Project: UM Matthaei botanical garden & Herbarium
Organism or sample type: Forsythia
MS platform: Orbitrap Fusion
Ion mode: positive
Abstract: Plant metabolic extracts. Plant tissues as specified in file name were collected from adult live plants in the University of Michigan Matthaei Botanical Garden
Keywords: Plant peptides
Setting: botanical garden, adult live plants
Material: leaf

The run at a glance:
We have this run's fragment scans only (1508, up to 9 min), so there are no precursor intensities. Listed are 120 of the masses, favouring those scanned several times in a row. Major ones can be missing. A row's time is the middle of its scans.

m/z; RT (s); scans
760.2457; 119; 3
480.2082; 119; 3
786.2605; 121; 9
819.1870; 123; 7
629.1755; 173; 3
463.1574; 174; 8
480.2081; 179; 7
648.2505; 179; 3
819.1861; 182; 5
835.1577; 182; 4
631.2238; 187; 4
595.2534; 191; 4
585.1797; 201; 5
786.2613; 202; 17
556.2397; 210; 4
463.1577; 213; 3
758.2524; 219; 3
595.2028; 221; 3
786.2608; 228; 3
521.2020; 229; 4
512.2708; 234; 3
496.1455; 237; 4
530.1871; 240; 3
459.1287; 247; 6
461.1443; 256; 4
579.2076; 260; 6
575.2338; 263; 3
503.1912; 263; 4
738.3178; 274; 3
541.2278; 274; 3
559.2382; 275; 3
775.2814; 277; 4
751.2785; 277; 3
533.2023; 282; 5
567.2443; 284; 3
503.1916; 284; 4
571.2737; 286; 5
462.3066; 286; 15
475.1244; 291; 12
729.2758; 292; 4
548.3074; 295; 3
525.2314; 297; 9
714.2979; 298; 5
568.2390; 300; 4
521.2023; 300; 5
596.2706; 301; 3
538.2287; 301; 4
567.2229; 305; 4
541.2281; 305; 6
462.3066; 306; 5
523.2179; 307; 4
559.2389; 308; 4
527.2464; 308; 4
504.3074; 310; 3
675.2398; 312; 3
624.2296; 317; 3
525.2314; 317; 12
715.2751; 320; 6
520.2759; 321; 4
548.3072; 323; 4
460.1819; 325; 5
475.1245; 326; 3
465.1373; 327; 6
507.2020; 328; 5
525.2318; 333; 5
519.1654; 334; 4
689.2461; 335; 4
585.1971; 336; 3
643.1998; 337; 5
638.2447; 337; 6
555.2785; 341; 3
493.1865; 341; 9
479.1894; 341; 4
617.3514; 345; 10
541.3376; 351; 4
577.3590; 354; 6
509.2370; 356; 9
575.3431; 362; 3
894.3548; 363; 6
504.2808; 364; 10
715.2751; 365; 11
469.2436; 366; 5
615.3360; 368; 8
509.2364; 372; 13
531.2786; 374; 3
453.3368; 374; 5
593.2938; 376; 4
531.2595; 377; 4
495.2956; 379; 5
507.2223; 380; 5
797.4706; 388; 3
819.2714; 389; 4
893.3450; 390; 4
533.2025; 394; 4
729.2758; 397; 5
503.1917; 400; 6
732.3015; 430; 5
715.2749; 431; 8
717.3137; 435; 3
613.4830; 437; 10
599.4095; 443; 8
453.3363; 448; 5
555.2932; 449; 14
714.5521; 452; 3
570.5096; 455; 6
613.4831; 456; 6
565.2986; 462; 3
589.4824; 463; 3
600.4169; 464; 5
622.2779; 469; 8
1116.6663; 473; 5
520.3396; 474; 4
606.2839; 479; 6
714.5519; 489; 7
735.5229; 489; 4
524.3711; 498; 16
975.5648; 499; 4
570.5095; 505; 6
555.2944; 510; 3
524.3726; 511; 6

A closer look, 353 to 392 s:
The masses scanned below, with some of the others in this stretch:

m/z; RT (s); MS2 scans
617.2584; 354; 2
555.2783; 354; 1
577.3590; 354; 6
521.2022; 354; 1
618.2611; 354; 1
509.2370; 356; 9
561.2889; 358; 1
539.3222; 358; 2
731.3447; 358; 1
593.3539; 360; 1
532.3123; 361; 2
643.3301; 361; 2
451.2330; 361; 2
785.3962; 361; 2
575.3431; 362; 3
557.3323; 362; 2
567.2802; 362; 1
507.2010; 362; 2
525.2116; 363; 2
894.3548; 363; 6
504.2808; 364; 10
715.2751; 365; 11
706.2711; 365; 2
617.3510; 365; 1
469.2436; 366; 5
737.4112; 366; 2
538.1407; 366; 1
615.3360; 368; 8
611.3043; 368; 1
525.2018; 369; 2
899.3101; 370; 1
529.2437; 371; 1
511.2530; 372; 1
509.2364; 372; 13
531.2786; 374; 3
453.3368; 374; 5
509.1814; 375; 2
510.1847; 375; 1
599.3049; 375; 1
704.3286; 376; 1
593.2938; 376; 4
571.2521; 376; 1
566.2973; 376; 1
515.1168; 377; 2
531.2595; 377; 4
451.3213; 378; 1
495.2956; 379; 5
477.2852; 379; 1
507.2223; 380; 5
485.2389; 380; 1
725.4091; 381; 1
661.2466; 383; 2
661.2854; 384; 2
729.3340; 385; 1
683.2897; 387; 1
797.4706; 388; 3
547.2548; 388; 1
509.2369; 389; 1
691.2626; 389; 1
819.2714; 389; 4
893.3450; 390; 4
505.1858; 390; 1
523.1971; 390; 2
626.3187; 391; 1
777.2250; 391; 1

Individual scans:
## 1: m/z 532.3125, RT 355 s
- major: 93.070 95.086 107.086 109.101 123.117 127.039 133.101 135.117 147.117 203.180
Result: Likely formula C26H42O10 ([M+NH4]+, ion C26H46NO10+). This scan alone may not settle the call.
Annotated peaks: 93.070: C7H9+; 95.086: C7H11+; 107.086: C8H11+; 109.101: C8H13+; 123.117: C9H15+; 127.039: C6H7O3+; 133.101: C10H13+; 135.117: C10H15+; 147.117: C11H15+; 203.180: C15H23+

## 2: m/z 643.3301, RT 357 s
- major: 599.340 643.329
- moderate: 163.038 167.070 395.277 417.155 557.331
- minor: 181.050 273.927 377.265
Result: Best ion formula, uncertain: C30H52NaO13+.
Annotated peaks: 163.038: C9H7O3+; 167.070: C9H11O3+; 181.050: C9H9O4+; 395.277: C21H40NaO5+; 557.331: C27H50NaO10+ (loss of C3H2O3); 599.340: C29H52NaO11+ (loss of CO2); 643.329: C30H52NaO13+ (precursor)

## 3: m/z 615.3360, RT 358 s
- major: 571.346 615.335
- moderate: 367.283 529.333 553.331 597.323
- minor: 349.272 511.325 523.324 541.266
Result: Likely formula C29H52O12 ([M+Na]+, ion C29H52NaO12+).
Annotated peaks: 349.272: C20H38NaO3+; 367.283: C20H40NaO4+; 511.325: C26H48NaO8+; 571.346: C28H52NaO10+ (loss of CO2); 615.335: C29H52NaO12+ (precursor)

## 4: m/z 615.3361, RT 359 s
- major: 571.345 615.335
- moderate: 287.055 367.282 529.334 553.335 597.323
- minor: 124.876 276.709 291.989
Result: Likely formula C29H52O12 ([M+Na]+, ion C29H52NaO12+).

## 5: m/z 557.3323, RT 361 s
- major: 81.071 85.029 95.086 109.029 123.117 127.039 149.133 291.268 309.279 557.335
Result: Composition C29H49O10+; not identified further. Class: Prenol lipids.
Annotated peaks: 81.071: C6H9+; 85.029: C4H5O2+; 95.086: C7H11+; 109.029: C6H5O2+; 123.117: C9H15+; 127.039: C6H7O3+; 149.133: C11H17+; 291.268: C20H35O+; 309.279: C20H37O2+; 557.335: C29H49O10+ (precursor)

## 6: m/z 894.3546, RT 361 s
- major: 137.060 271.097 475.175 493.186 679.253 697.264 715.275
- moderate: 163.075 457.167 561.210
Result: Likely formula C46H52O17 ([M+NH4]+, ion C46H56NO17+).
Annotated peaks: 137.060: C8H9O2+; 163.075: C10H11O2+; 271.097: C16H15O4+; 457.167: C28H25O6+; 475.175: C28H27O7+; 493.186: C28H29O8+; 697.264: C40H41O11+; 715.275: C40H43O12+

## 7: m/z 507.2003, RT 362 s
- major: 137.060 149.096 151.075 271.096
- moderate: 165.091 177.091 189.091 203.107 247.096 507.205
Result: Composition C29H31O8+; not identified further. May be an in-source fragment.
Annotated peaks: 137.060: C8H9O2+; 149.096: C10H13O+; 151.075: C9H11O2+; 165.091: C10H13O2+; 177.091: C11H13O2+; 189.091: C12H13O2+; 203.107: C13H15O2+; 247.096: C14H15O4+; 271.096: C16H15O4+; 507.205: C29H31O8+ (precursor)

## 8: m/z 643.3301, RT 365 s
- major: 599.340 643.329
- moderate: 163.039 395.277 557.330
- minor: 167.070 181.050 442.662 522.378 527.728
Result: Best ion formula, uncertain: C30H52NaO13+.
Annotated peaks: 163.039: C9H7O3+; 167.070: C9H11O3+; 181.050: C9H9O4+; 395.277: C21H40NaO5+; 557.330: C27H50NaO10+ (loss of C3H2O3); 599.340: C29H52NaO11+ (loss of CO2); 643.329: C30H52NaO13+ (precursor)

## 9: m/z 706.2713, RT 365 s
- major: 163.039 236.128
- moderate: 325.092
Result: Best ion formula, uncertain: C34H44NO15+.
Annotated peaks: 163.039: C9H7O3+; 236.128: C13H18NO3+; 325.092: C15H17O8+

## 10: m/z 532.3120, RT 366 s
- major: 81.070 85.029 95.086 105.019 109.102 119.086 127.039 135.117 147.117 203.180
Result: Likely formula C26H42O10 ([M+NH4]+, ion C26H46NO10+). Class: Prenol lipids.
Annotated peaks: 81.070: C6H9+; 85.029: C4H5O2+; 95.086: C7H11+; 105.019: C3H5O4+; 109.102: C8H13+; 119.086: C9H11+; 127.039: C6H7O3+; 135.117: C10H15+; 147.117: C11H15+; 203.180: C15H23+

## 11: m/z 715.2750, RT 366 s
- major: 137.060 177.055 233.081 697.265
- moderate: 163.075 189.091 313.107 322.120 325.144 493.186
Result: Likely formula C40H42O12 ([M+H]+, ion C40H43O12+).
Annotated peaks: 137.060: C8H9O2+; 163.075: C10H11O2+; 177.055: C10H9O3+; 189.091: C12H13O2+; 233.081: C13H13O4+; 313.107: C18H17O5+; 322.120: C20H18O4+•; 325.144: C20H21O4+; 493.186: C28H29O8+; 697.265: C40H41O11+ (loss of H2O)

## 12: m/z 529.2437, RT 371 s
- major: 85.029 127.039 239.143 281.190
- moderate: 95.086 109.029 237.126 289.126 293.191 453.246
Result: Best ion formula, uncertain: C29H37O9+.
Annotated peaks: 85.029: C4H5O2+; 95.086: C7H11+; 109.029: C6H5O2+; 127.039: C6H7O3+; 239.143: C17H19O+; 281.190: C20H25O+; 293.191: C21H25O+

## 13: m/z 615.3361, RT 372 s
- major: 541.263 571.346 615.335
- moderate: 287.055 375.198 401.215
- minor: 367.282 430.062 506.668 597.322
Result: Likely formula C29H52O12 ([M+Na]+, ion C29H52NaO12+). This scan alone may not settle the call.
Annotated peaks: 287.055: C15H11O6+; 367.282: C20H40NaO4+; 401.215: C18H34NaO8+; 541.263: C25H42NaO11+ (loss of C4H10O); 571.346: C28H52NaO10+ (loss of CO2); 615.335: C29H52NaO12+ (precursor)

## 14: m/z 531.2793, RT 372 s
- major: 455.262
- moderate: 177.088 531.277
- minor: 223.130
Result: Likely formula C24H44O11 ([M+Na]+, ion C24H44NaO11+). This scan alone may not settle the call.
Annotated peaks: 455.262: C22H40NaO8+ (loss of C2H4O3); 531.277: C24H44NaO11+ (precursor)

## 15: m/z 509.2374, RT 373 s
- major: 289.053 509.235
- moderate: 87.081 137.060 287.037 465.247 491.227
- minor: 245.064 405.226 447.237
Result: Likely formula C24H38O10 ([M+Na]+, ion C24H38NaO10+).
Annotated peaks: 87.081: C5H11O+; 137.060: C8H9O2+; 245.064: C8H14NaO7+; 287.037: C9H12NaO9+; 289.053: C9H14NaO9+; 405.226: C21H34NaO6+; 447.237: C23H36NaO7+ (loss of CH2O3); 465.247: C23H38NaO8+ (loss of CO2); 491.227: C24H36NaO9+ (loss of H2O); 509.235: C24H38NaO10+ (precursor)

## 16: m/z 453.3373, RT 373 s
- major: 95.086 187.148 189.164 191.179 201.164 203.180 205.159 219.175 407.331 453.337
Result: Composition C30H45O3+; not identified further. Class: Prenol lipids.
Annotated peaks: 95.086: C7H11+; 187.148: C14H19+; 189.164: C14H21+; 191.179: C14H23+; 201.164: C15H21+; 203.180: C15H23+; 205.159: C14H21O+; 219.175: C15H23O+; 407.331: C29H43O+ (loss of CH2O2); 453.337: C30H45O3+ (precursor)

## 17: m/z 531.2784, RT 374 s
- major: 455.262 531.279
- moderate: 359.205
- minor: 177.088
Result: Likely formula C24H44O11 ([M+Na]+, ion C24H44NaO11+). This scan alone may not settle the call.
Annotated peaks: 359.205: C16H32NaO7+; 455.262: C22H40NaO8+ (loss of C2H4O3); 531.279: C24H44NaO11+ (precursor)

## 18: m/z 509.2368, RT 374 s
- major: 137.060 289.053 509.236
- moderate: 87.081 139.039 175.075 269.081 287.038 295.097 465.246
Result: Likely formula C24H38O10 ([M+Na]+, ion C24H38NaO10+). This scan alone may not settle the call.
Annotated peaks: 87.081: C5H11O+; 137.060: C8H9O2+; 139.039: C7H7O3+; 175.075: C11H11O2+; 269.081: C16H13O4+; 287.038: C9H12NaO9+; 289.053: C9H14NaO9+; 465.246: C23H38NaO8+ (loss of CO2); 509.236: C24H38NaO10+ (precursor)

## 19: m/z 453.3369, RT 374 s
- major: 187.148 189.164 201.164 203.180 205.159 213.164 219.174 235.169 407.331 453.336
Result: Composition C30H45O3+; not identified further.
Annotated peaks: 187.148: C14H19+; 189.164: C14H21+; 201.164: C15H21+; 203.180: C15H23+; 205.159: C14H21O+; 213.164: C16H21+; 219.174: C15H23O+; 235.169: C15H23O2+; 407.331: C29H43O+ (loss of CH2O2); 453.336: C30H45O3+ (precursor)

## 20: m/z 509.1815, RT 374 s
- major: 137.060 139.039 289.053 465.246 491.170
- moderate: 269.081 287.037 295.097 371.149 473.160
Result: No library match. No confident formula. Mass differences fit 2 H2O to 473.160. Fragments with one fitting formula: 139.039 C7H7O3+.

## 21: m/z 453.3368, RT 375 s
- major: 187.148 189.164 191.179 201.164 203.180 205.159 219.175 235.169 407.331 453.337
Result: Composition C30H45O3+; not identified further. Class: Prenol lipids.
Annotated peaks: 187.148: C14H19+; 189.164: C14H21+; 191.179: C14H23+; 201.164: C15H21+; 203.180: C15H23+; 205.159: C14H21O+; 219.175: C15H23O+; 235.169: C15H23O2+; 407.331: C29H43O+ (loss of CH2O2); 453.337: C30H45O3+ (precursor)

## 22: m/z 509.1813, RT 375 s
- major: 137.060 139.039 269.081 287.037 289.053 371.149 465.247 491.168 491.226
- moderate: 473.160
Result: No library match. No confident formula. Fragments with one fitting formula: 139.039 C7H7O3+.

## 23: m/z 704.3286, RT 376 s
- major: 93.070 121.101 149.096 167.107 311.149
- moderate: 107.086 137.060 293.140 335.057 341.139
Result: Likely formula C36H46O13 ([M+NH4]+, ion C36H50NO13+).
Annotated peaks: 93.070: C7H9+; 107.086: C8H11+; 121.101: C9H13+; 137.060: C8H9O2+; 149.096: C10H13O+; 167.107: C10H15O2+; 293.140: C16H21O5+; 311.149: C16H23O6+; 335.057: C19H11O6+; 341.139: C20H21O5+

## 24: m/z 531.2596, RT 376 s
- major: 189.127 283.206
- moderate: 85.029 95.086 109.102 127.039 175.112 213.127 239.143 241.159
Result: Best ion formula, uncertain: C29H39O9+. This scan alone may not settle the call.
Annotated peaks: 85.029: C4H5O2+; 95.086: C7H11+; 109.102: C8H13+; 127.039: C6H7O3+; 175.112: C12H15O+; 189.127: C13H17O+; 213.127: C15H17O+; 239.143: C17H19O+; 241.159: C17H21O+; 283.206: C20H27O+

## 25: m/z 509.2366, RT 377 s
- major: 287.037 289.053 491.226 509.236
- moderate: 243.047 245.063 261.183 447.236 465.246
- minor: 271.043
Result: Likely formula C24H38O10 ([M+Na]+, ion C24H38NaO10+).
Annotated peaks: 243.047: C8H12NaO7+; 245.063: C8H14NaO7+; 261.183: C15H26NaO2+; 271.043: C9H12NaO8+; 287.037: C9H12NaO9+; 289.053: C9H14NaO9+; 447.236: C23H36NaO7+ (loss of CH2O3); 465.246: C23H38NaO8+ (loss of CO2); 491.226: C24H36NaO9+ (loss of H2O); 509.236: C24H38NaO10+ (precursor)

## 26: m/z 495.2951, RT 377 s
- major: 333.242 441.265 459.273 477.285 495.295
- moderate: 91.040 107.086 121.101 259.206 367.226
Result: Best ion formula, uncertain: C27H43O8+.
Annotated peaks: 91.040: C3H7O3+; 107.086: C8H11+; 121.101: C9H13+; 259.206: C18H27O+; 441.265: C27H37O5+ (loss of 3 H2O); 477.285: C27H41O7+ (loss of H2O); 495.295: C27H43O8+ (precursor)

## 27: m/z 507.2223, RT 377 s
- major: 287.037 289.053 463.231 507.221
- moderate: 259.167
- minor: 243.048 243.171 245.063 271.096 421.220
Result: Likely formula C24H36O10 ([M+Na]+, ion C24H36NaO10+).
Annotated peaks: 243.048: C8H12NaO7+; 245.063: C8H14NaO7+; 259.167: C15H24NaO2+; 271.096: C16H15O4+; 287.037: C9H12NaO9+; 289.053: C9H14NaO9+; 421.220: C21H34NaO7+ (loss of C3H2O3); 463.231: C23H36NaO8+ (loss of CO2); 507.221: C24H36NaO10+ (precursor)

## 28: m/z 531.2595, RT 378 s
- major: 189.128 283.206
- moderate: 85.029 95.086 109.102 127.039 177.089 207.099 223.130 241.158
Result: Best ion formula, uncertain: C29H39O9+. This scan alone may not settle the call.
Annotated peaks: 85.029: C4H5O2+; 95.086: C7H11+; 109.102: C8H13+; 127.039: C6H7O3+; 189.128: C13H17O+; 283.206: C20H27O+

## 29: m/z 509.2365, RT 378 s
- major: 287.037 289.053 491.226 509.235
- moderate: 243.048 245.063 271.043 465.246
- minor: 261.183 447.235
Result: Likely formula C24H38O10 ([M+Na]+, ion C24H38NaO10+).
Annotated peaks: 243.048: C8H12NaO7+; 261.183: C15H26NaO2+; 271.043: C9H12NaO8+; 287.037: C9H12NaO9+; 289.053: C9H14NaO9+; 465.246: C23H38NaO8+ (loss of CO2); 491.226: C24H36NaO9+ (loss of H2O); 509.235: C24H38NaO10+ (precursor)

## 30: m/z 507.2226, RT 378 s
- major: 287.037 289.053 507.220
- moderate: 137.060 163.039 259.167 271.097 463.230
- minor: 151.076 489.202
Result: Likely formula C24H36O10 ([M+Na]+, ion C24H36NaO10+).
Annotated peaks: 137.060: C8H9O2+; 151.076: C9H11O2+; 163.039: C9H7O3+; 259.167: C15H24NaO2+; 271.097: C16H15O4+; 287.037: C9H12NaO9+; 289.053: C9H14NaO9+; 463.230: C23H36NaO8+ (loss of CO2); 507.220: C24H36NaO10+ (precursor)

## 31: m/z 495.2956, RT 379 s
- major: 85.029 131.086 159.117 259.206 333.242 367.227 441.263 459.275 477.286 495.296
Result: Best ion formula, uncertain: C27H43O8+.
Annotated peaks: 85.029: C4H5O2+; 131.086: C10H11+; 159.117: C12H15+; 259.206: C18H27O+; 333.242: C21H33O3+; 367.227: C24H31O3+; 441.263: C27H37O5+ (loss of 3 H2O); 459.275: C27H39O6+ (loss of 2 H2O); 477.286: C27H41O7+ (loss of H2O); 495.296: C27H43O8+ (precursor)

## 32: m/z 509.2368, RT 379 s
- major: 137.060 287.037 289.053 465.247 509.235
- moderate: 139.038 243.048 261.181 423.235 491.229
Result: Likely formula C24H38O10 ([M+Na]+, ion C24H38NaO10+).
Annotated peaks: 137.060: C8H9O2+; 243.048: C8H12NaO7+; 287.037: C9H12NaO9+; 289.053: C9H14NaO9+; 465.247: C23H38NaO8+ (loss of CO2); 509.235: C24H38NaO10+ (precursor)

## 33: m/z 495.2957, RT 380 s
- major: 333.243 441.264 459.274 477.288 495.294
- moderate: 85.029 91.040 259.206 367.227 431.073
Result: Best ion formula, uncertain: C27H43O8+.
Annotated peaks: 85.029: C4H5O2+; 91.040: C3H7O3+; 259.206: C18H27O+; 333.243: C21H33O3+; 367.227: C24H31O3+; 441.264: C27H37O5+ (loss of 3 H2O); 459.274: C27H39O6+ (loss of 2 H2O); 495.294: C27H43O8+ (precursor)

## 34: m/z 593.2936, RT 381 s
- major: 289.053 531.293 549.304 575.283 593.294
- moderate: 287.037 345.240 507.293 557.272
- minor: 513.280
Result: Likely formula C29H46O11 ([M+Na]+, ion C29H46NaO11+).
Annotated peaks: 287.037: C9H12NaO9+; 289.053: C9H14NaO9+; 345.240: C20H34NaO3+; 507.293: C26H44NaO8+ (loss of C3H2O3); 531.293: C28H44NaO8+ (loss of CH2O3); 549.304: C28H46NaO9+ (loss of CO2); 575.283: C29H44NaO10+ (loss of H2O); 593.294: C29H46NaO11+ (precursor)

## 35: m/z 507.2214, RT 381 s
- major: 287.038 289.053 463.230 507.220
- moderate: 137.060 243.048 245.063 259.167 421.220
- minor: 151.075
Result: Likely formula C24H36O10 ([M+Na]+, ion C24H36NaO10+).
Annotated peaks: 137.060: C8H9O2+; 151.075: C9H11O2+; 243.048: C8H12NaO7+; 245.063: C8H14NaO7+; 259.167: C15H24NaO2+; 287.038: C9H12NaO9+; 289.053: C9H14NaO9+; 421.220: C21H34NaO7+ (loss of C3H2O3); 463.230: C23H36NaO8+ (loss of CO2); 507.220: C24H36NaO10+ (precursor)

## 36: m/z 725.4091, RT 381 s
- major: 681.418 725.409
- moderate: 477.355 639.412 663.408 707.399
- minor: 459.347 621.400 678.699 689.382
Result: Best ion formula, uncertain: C36H62NaO13+.
Annotated peaks: 477.355: C27H50NaO5+; 663.408: C35H60NaO10+ (loss of CH2O3); 681.418: C35H62NaO11+ (loss of CO2); 707.399: C36H60NaO12+ (loss of H2O); 725.409: C36H62NaO13+ (precursor)

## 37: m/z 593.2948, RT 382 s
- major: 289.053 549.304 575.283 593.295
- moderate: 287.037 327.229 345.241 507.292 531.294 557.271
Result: Likely formula C29H46O11 ([M+Na]+, ion C29H46NaO11+). Class: Prenol lipids.
Annotated peaks: 287.037: C9H12NaO9+; 289.053: C9H14NaO9+; 327.229: C20H32NaO2+; 345.241: C20H34NaO3+; 531.294: C28H44NaO8+ (loss of CH2O3); 549.304: C28H46NaO9+ (loss of CO2); 575.283: C29H44NaO10+ (loss of H2O); 593.295: C29H46NaO11+ (precursor)

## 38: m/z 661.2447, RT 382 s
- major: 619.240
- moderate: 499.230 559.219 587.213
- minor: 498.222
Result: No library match. Candidate ion formulas, none certain: C31H42NaO14+, score 0.24.

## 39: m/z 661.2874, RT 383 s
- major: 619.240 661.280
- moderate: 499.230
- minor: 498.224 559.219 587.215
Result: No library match. Candidate ion formulas, none certain: C29H50NaO13S+, score 0.24. Mass differences fit C3H6 to 619.240.

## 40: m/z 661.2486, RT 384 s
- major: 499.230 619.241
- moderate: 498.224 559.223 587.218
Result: Likely formula C33H40O14 ([M+H]+, ion C33H41O14+). Class: Flavonoids. This scan alone may not settle the call.
Annotated peaks: 619.241: C31H39O13+ (loss of C2H2O)

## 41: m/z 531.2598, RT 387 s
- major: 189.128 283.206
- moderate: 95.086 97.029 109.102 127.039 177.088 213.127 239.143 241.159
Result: Best ion formula, uncertain: C29H39O9+. This scan alone may not settle the call.
Annotated peaks: 95.086: C7H11+; 97.029: C5H5O2+; 109.102: C8H13+; 127.039: C6H7O3+; 189.128: C13H17O+; 239.143: C17H19O+; 241.159: C17H21O+; 283.206: C20H27O+

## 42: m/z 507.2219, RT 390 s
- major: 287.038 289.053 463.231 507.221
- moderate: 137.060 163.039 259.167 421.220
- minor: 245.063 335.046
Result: Likely formula C24H36O10 ([M+Na]+, ion C24H36NaO10+).
Annotated peaks: 137.060: C8H9O2+; 163.039: C9H7O3+; 245.063: C8H14NaO7+; 259.167: C15H24NaO2+; 287.038: C9H12NaO9+; 289.053: C9H14NaO9+; 421.220: C21H34NaO7+ (loss of C3H2O3); 463.231: C23H36NaO8+ (loss of CO2); 507.221: C24H36NaO10+ (precursor)

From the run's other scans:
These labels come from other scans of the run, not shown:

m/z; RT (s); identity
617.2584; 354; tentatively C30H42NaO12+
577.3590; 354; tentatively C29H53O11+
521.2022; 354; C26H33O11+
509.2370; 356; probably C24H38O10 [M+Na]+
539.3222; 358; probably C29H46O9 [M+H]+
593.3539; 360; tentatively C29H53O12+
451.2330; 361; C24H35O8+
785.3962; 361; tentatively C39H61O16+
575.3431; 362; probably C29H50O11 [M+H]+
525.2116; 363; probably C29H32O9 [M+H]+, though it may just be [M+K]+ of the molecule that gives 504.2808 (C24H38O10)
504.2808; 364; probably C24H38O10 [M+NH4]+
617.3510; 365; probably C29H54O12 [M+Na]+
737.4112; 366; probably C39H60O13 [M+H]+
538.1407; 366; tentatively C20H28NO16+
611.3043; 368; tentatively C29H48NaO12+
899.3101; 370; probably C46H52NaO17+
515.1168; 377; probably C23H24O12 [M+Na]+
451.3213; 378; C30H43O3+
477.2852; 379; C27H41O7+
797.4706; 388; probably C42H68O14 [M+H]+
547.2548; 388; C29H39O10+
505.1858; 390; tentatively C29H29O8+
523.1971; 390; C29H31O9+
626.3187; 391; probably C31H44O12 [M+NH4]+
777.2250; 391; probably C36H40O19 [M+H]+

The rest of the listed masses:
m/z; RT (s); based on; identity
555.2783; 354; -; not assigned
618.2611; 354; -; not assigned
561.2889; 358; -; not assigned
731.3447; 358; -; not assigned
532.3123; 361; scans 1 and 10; probably C26H42O10 [M+NH4]+
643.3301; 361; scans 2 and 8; tentatively C30H52NaO13+
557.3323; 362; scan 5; C29H49O10+
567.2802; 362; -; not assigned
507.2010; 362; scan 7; C29H31O8+
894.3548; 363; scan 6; probably C46H52O17 [M+NH4]+
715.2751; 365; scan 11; probably C40H42O12 [M+H]+
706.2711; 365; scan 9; tentatively C34H44NO15+
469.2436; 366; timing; probably [M+H-H2O]+ of the molecule that gives 504.2808 (C24H38O10)
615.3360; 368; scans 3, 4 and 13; probably C29H52O12 [M+Na]+
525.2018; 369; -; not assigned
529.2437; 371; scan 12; tentatively C29H37O9+
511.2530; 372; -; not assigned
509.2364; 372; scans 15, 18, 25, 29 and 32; probably C24H38O10 [M+Na]+
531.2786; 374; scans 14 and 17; probably C24H44O11 [M+Na]+
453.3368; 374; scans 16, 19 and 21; C30H45O3+
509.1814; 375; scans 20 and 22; not assigned
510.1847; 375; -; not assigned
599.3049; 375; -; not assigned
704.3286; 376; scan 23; probably C36H46O13 [M+NH4]+
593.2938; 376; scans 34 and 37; probably C29H46O11 [M+Na]+
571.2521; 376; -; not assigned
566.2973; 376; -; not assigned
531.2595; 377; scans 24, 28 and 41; tentatively C29H39O9+
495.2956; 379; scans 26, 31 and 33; tentatively C27H43O8+
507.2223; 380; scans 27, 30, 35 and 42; probably C24H36O10 [M+Na]+
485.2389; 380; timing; probably [M+H]+ of the molecule that gives 507.2223 (C24H36O10)
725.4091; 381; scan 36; tentatively C36H62NaO13+
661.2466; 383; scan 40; probably C33H40O14 [M+H]+
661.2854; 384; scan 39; not assigned
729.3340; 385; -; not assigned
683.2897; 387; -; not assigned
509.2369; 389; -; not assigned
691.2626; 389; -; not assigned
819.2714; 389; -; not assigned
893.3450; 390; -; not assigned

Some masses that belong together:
- At 364 s, 2 masses probably come from one molecule, C24H38O10: 504.2808 [M+NH4]+ and 469.2436 [M+H-H2O]+.
- At 380 s, 2 masses probably come from one molecule, C24H36O10: 507.2223 [M+Na]+ and 485.2389 [M+H]+.